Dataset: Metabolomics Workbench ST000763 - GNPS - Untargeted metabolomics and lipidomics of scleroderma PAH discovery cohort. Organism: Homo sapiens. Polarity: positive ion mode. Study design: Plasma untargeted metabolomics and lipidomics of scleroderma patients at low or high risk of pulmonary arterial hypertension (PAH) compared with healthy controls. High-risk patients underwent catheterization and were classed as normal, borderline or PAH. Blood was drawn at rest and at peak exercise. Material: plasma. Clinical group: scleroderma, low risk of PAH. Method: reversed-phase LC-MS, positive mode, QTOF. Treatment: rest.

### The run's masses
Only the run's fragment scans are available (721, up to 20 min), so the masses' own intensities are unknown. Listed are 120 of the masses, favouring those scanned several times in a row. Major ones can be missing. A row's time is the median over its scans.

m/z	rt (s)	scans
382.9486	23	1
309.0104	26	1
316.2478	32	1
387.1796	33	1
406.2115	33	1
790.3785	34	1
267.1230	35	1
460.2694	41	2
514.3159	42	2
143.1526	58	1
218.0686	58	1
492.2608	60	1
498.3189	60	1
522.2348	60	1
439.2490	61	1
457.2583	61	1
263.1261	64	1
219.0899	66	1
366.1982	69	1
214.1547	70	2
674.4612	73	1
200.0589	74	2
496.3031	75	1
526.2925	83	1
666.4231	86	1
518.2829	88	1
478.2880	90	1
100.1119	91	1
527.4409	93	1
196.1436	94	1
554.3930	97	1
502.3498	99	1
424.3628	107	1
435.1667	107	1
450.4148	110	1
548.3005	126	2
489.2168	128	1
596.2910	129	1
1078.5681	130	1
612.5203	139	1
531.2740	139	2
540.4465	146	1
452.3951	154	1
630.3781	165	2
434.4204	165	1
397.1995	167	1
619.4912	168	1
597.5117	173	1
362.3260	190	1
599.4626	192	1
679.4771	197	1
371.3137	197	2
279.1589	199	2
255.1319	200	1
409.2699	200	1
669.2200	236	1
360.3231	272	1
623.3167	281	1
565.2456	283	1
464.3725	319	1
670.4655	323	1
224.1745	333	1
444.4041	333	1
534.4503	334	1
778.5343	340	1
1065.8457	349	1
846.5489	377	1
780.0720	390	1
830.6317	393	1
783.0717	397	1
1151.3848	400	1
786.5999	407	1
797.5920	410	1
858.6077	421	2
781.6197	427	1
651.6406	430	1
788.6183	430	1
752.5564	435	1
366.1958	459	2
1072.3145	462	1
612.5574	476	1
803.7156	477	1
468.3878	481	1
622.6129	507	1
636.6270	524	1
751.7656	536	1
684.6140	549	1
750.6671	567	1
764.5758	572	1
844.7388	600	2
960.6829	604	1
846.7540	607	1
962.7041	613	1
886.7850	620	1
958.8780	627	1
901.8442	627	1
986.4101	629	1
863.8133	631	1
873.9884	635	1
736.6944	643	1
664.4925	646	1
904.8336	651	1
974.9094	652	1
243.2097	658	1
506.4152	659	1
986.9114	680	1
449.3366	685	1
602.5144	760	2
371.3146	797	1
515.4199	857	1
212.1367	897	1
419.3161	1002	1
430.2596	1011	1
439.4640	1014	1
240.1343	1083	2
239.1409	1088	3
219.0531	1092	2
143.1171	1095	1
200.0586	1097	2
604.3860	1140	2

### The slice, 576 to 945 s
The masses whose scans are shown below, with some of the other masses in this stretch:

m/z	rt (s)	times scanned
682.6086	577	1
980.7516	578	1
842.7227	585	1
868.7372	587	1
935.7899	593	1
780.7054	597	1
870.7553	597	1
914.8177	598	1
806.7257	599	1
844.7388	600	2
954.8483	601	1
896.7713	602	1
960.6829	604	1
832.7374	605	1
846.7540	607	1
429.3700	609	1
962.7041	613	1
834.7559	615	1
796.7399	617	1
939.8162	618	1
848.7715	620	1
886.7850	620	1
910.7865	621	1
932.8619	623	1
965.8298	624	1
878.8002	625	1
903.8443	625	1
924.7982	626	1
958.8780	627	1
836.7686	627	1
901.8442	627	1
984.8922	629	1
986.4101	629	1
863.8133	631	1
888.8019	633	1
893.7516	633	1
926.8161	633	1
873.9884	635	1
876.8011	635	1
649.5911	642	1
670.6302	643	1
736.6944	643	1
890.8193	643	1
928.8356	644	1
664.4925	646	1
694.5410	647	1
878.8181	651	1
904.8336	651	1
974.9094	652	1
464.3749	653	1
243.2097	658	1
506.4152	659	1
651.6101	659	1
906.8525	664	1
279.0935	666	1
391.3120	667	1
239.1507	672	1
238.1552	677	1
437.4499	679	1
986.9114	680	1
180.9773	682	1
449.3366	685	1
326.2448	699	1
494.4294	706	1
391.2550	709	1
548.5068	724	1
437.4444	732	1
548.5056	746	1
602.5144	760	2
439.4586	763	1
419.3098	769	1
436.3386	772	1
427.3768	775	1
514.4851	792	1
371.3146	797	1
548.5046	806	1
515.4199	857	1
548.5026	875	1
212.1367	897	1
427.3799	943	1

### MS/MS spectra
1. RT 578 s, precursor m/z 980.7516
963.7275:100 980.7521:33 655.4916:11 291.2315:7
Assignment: Tentative composition C58H103NNaO9+. This ion alone may not settle the call. Confidence 0.59.
Peak formulas, by exact mass: 291.2315 C19H31O2+; 963.7275 C58H100NaO9+; 980.7521 C58H103NNaO9+ (precursor)

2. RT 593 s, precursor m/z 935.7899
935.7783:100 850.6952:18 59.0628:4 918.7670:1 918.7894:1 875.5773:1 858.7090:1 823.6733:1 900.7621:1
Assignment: Tentative composition C60H104NO6+. What was isolated is the M+1 isotope of that ion. Confidence 0.52.

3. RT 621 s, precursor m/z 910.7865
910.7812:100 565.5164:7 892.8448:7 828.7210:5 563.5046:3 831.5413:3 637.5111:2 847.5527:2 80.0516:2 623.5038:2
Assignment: Composition C58H104NO6+; not identified further.

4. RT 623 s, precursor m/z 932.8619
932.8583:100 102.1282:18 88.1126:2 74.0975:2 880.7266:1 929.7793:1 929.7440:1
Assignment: Tentative composition C59H114NO6+. This scan alone may not settle the call. Confidence 0.78.

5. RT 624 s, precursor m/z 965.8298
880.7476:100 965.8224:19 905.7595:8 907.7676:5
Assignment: Tentative composition C61H109N2O6+. This ion alone may not settle the call. Confidence 0.65.
Peak formulas, by exact mass: 880.7476 C57H100O6+•; 905.7595 C59H101O6+; 965.8224 C61H109N2O6+ (precursor)

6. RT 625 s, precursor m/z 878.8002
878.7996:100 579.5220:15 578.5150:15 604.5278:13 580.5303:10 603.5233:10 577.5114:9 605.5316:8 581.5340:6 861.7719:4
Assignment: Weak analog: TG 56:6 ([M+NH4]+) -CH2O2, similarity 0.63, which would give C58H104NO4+. Neutral losses: NH3 to 861.7719.

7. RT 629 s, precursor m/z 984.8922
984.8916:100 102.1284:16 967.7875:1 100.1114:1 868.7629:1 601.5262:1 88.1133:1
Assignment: Tentative composition C63H118NO6+. This scan alone may not settle the call. Confidence 0.81.

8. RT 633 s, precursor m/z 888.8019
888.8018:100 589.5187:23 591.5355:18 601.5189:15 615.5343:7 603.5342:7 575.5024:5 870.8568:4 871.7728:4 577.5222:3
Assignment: Lipid: TG 53:3 (C56H102O6, [M+NH4]+).
Peak formulas, by exact mass: 575.5024 C37H67O4+; 577.5222 C37H69O4+; 589.5187 C38H69O4+; 591.5355 C38H71O4+; 601.5189 C39H69O4+; 603.5342 C39H71O4+; 615.5343 C40H71O4+; 871.7728 C56H103O6+; 888.8018 C56H106NO6+ (precursor)

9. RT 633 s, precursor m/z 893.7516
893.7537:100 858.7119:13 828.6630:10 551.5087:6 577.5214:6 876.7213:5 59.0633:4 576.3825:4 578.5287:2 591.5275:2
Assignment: Comes out with scan 8, and together they fit one molecule, C56H102O6, as [M+NH4]+ there and [M+Na]+ here. The ion is then C56H102NaO6+.

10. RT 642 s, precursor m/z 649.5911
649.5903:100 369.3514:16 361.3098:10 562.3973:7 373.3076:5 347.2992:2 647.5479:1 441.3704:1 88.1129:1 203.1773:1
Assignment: Tentative composition C45H77O2+. This ion alone may not settle the call. Confidence 0.81.
Peak formulas, by exact mass: 361.3098 C24H41O2+; 369.3514 C27H45+; 441.3704 C30H49O2+; 649.5903 C45H77O2+ (precursor)

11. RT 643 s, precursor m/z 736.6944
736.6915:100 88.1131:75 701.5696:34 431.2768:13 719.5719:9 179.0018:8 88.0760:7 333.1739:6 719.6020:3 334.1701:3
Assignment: Tentative composition C50H90NO2+. This scan alone may not settle the call. Confidence 0.90.

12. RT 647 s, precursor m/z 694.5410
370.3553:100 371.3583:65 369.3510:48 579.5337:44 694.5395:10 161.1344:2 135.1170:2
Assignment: Tentative composition C37H77NO8P+. This ion alone may not settle the call.

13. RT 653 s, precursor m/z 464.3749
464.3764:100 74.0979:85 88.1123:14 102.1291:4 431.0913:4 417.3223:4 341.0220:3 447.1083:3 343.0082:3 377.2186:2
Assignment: Tentative composition C28H50NO4+. This scan alone may not settle the call.

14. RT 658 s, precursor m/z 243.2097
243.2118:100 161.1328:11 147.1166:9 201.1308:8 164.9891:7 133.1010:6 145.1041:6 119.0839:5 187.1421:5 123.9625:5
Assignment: Composition C18H27+; not identified further. This scan alone may not settle the call.

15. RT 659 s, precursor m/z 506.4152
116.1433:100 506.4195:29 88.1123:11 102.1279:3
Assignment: Formula candidates: C26H56N3O6+ 0.11. Fragments with one fitting formula: 116.1433 C7H18N+, 88.1123 C5H14N+.

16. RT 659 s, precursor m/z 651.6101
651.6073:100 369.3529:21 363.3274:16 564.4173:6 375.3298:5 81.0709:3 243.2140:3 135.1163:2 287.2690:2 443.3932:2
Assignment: Formula candidates: C45H79O2+ 0.31. Fragments with one fitting formula: 135.1163 C10H15+.

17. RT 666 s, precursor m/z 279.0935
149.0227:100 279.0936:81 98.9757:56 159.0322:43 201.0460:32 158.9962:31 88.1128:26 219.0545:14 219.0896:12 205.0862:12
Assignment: Composition C18H16OP+; not identified further. Much of the strong signal is not assigned to this ion.

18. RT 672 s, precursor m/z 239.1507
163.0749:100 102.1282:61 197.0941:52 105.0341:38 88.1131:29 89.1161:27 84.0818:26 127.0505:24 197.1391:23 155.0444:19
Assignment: Neutral losses: C2H2O to 197.1391. Fragments with one fitting formula: 102.1282 C6H16N+.

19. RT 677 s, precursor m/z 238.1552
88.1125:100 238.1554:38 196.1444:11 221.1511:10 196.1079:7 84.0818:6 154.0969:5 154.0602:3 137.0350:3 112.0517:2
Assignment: Tentative composition C12H20N3O2+. This ion alone may not settle the call. Confidence 0.83.
Peak formulas, by exact mass: 88.1125 C5H14N+; 154.0969 C7H12N3O+; 196.1079 C9H14N3O2+; 196.1444 C10H18N3O+; 221.1511 C12H19N3O+•; 238.1554 C12H20N3O2+ (precursor)

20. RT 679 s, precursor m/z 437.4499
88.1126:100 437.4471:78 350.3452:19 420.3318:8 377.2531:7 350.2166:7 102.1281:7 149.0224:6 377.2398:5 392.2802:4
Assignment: Fragments with one fitting formula: 102.1281 C6H16N+, 88.1126 C5H14N+.

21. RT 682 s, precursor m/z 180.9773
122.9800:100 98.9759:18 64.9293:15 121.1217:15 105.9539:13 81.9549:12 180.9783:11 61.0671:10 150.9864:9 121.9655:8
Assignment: Reads as inorganic or metal-containing ion. Confidence 0.80.

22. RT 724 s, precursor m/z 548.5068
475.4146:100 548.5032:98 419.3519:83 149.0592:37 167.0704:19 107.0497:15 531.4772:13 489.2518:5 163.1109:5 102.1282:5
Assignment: Likely Irganox 1076, CCCCCCCCCCCCCCCCCCOC(=O)CCc1cc(C(C)(C)C)c(O)c(C(C)(C)C)c1 or a close isomer (C35H62O3, [M+NH4]+). Confidence 0.90.
Peak formulas, by exact mass: 107.0497 C7H7O+; 149.0592 C9H9O2+; 163.1109 C11H15O+; 167.0704 C9H11O3+; 419.3519 C27H47O3+; 475.4146 C31H55O3+; 531.4772 C35H63O3+; 548.5032 C35H66NO3+ (precursor)
Structure candidates for C35H62O3 [M+NH4]+, most likely first: Irganox 1076, CCCCCCCCCCCCCCCCCCOC(=O)CCc1cc(C(C)(C)C)c(O)c(C(C)(C)C)c1: 0.41; none of these: 0.59

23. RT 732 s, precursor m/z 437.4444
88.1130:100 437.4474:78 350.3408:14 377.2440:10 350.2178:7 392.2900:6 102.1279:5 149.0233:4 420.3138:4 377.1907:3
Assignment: Formula candidates: C28H57N2O+ 0.15. Fragments with one fitting formula: 88.1130 C5H14N+.

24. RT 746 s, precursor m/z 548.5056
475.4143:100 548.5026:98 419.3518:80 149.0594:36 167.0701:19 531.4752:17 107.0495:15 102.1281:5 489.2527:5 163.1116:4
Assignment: Likely Irganox 1076, CCCCCCCCCCCCCCCCCCOC(=O)CCc1cc(C(C)(C)C)c(O)c(C(C)(C)C)c1 or a close isomer (C35H62O3, [M+NH4]+). Confidence 0.87.
Peak formulas, by exact mass: 107.0495 C7H7O+; 149.0594 C9H9O2+; 163.1116 C11H15O+; 167.0701 C9H11O3+; 419.3518 C27H47O3+; 475.4143 C31H55O3+; 531.4752 C35H63O3+; 548.5026 C35H66NO3+ (precursor)
Structure candidates for C35H62O3 [M+NH4]+, most likely first: Irganox 1076, CCCCCCCCCCCCCCCCCCOC(=O)CCc1cc(C(C)(C)C)c(O)c(C(C)(C)C)c1: 0.43; octadecyl 3-(2,3-ditert-butyl-4-hydroxyphenyl)propanoate, CCCCCCCCCCCCCCCCCCOC(=O)CCc1ccc(O)c(C(C)(C)C)c1C(C)(C)C: 0.03; none of these: 0.54

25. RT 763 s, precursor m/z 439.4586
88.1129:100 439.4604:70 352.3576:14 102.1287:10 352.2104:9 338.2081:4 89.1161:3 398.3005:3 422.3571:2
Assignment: Fragments with one fitting formula: 102.1287 C6H16N+, 88.1129 C5H14N+.

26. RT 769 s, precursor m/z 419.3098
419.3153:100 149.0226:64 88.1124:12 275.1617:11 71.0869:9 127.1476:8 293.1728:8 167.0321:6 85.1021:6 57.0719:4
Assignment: Fragments with one fitting formula: 127.1476 C9H19+, 88.1124 C5H14N+, 85.1021 C6H13+.

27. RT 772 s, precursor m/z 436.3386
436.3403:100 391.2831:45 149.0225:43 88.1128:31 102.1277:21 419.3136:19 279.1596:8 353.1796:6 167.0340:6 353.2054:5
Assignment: Neutral losses: NH3 to 419.3136. Fragments with one fitting formula: 102.1277 C6H16N+, 88.1128 C5H14N+.

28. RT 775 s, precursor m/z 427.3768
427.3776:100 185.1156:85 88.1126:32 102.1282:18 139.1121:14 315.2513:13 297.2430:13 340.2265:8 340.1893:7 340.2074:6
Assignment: Fragments with one fitting formula: 139.1121 C9H15O+, 102.1282 C6H16N+, 88.1126 C5H14N+.

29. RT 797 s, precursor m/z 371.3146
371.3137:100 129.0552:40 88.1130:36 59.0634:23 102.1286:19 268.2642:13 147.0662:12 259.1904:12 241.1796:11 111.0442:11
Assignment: Fragments with one fitting formula: 129.0552 C6H9O3+, 102.1286 C6H16N+, 88.1130 C5H14N+.

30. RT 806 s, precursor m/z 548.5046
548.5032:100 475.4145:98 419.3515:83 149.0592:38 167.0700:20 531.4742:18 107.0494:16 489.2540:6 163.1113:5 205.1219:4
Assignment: Likely Irganox 1076, CCCCCCCCCCCCCCCCCCOC(=O)CCc1cc(C(C)(C)C)c(O)c(C(C)(C)C)c1 or a close isomer (C35H62O3, [M+NH4]+). Confidence 0.87.
Peak formulas, by exact mass: 107.0494 C7H7O+; 149.0592 C9H9O2+; 163.1113 C11H15O+; 167.0700 C9H11O3+; 205.1219 C13H17O2+; 419.3515 C27H47O3+; 475.4145 C31H55O3+; 531.4742 C35H63O3+; 548.5032 C35H66NO3+ (precursor)
Structure candidates for C35H62O3 [M+NH4]+, most likely first: Irganox 1076, CCCCCCCCCCCCCCCCCCOC(=O)CCc1cc(C(C)(C)C)c(O)c(C(C)(C)C)c1: 0.43; octadecyl 3-(2,3-ditert-butyl-4-hydroxyphenyl)propanoate, CCCCCCCCCCCCCCCCCCOC(=O)CCc1ccc(O)c(C(C)(C)C)c1C(C)(C)C: 0.03; none of these: 0.54

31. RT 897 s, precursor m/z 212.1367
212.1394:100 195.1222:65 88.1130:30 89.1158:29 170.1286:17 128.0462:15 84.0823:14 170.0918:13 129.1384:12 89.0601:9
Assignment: Fragments with one fitting formula: 129.1384 C7H17N2+, 89.0601 C4H9O2+, 88.1130 C5H14N+.

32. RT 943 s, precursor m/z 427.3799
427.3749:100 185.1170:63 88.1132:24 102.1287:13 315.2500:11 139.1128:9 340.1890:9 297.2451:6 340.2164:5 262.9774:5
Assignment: Fragments with one fitting formula: 102.1287 C6H16N+.

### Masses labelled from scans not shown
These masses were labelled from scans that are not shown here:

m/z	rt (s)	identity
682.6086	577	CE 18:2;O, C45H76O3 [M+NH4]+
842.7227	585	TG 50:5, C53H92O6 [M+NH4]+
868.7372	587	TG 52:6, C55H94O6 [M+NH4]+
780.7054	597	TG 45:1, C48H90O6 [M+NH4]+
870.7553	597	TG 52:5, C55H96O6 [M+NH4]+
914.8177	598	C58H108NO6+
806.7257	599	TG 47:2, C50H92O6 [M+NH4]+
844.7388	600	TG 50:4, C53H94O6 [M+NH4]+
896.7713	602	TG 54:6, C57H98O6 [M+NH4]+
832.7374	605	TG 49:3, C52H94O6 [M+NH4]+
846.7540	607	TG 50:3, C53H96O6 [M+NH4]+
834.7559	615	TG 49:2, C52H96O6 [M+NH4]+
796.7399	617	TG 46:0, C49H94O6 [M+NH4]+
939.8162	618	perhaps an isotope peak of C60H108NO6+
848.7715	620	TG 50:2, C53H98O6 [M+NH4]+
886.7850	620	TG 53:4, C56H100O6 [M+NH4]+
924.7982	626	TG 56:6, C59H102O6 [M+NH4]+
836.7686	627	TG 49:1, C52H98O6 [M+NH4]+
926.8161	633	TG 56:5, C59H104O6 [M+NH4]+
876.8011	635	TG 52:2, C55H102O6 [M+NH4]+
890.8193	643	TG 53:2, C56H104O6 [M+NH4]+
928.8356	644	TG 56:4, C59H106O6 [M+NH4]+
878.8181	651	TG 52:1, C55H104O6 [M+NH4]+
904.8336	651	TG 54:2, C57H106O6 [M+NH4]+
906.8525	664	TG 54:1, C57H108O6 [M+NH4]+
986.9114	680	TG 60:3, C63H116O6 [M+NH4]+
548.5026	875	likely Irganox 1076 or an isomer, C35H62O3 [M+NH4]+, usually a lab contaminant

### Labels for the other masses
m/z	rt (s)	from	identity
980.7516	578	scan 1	tentatively C58H103NNaO9+
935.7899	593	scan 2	perhaps an isotope peak of C60H104NO6+
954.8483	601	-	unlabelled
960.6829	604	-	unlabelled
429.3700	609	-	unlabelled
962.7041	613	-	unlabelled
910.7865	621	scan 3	probably C58H104NO6+
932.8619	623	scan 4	tentatively C59H114NO6+
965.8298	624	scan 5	tentatively C61H109N2O6+
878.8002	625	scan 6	unlabelled
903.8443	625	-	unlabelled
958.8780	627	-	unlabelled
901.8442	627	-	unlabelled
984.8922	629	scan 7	tentatively C63H118NO6+
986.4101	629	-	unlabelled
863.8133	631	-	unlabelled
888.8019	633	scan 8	TG 53:3, C56H102O6 [M+NH4]+
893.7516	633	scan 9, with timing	probably [M+Na]+ of the molecule that gives 888.8019 (TG 53:3)
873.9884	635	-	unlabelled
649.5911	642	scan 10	tentatively C45H77O2+
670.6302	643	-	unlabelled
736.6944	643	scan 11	tentatively C50H90NO2+
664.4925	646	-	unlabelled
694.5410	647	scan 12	tentatively C37H77NO8P+
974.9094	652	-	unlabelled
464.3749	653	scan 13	tentatively C28H50NO4+
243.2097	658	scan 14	probably C18H27+
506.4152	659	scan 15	unlabelled
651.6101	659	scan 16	unlabelled
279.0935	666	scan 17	probably C18H16OP+ (the spectrum may be mixed)
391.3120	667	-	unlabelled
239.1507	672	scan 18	unlabelled
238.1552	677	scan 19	tentatively C12H20N3O2+
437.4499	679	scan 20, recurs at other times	unlabelled (perhaps background, or a peak's tail)
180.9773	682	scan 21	probably an inorganic or metal-containing ion
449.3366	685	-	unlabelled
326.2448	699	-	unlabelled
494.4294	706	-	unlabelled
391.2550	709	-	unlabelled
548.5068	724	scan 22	likely Irganox 1076 or an isomer, C35H62O3 [M+NH4]+, usually a lab contaminant
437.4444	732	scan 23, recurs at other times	unlabelled (perhaps background, or a peak's tail)
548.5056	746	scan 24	likely Irganox 1076 or an isomer, C35H62O3 [M+NH4]+, usually a lab contaminant
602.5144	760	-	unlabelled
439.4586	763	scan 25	unlabelled
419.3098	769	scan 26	unlabelled
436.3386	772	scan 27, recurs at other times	unlabelled (perhaps background, or a peak's tail)
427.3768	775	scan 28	unlabelled
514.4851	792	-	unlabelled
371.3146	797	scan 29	unlabelled
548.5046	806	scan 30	likely Irganox 1076 or an isomer, C35H62O3 [M+NH4]+, usually a lab contaminant
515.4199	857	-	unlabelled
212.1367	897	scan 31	unlabelled
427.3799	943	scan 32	unlabelled

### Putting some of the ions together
- At 633 s, 2 masses probably come from one molecule, TG 53:3 (C56H102O6): 888.8019 [M+NH4]+ and 893.7516 [M+Na]+.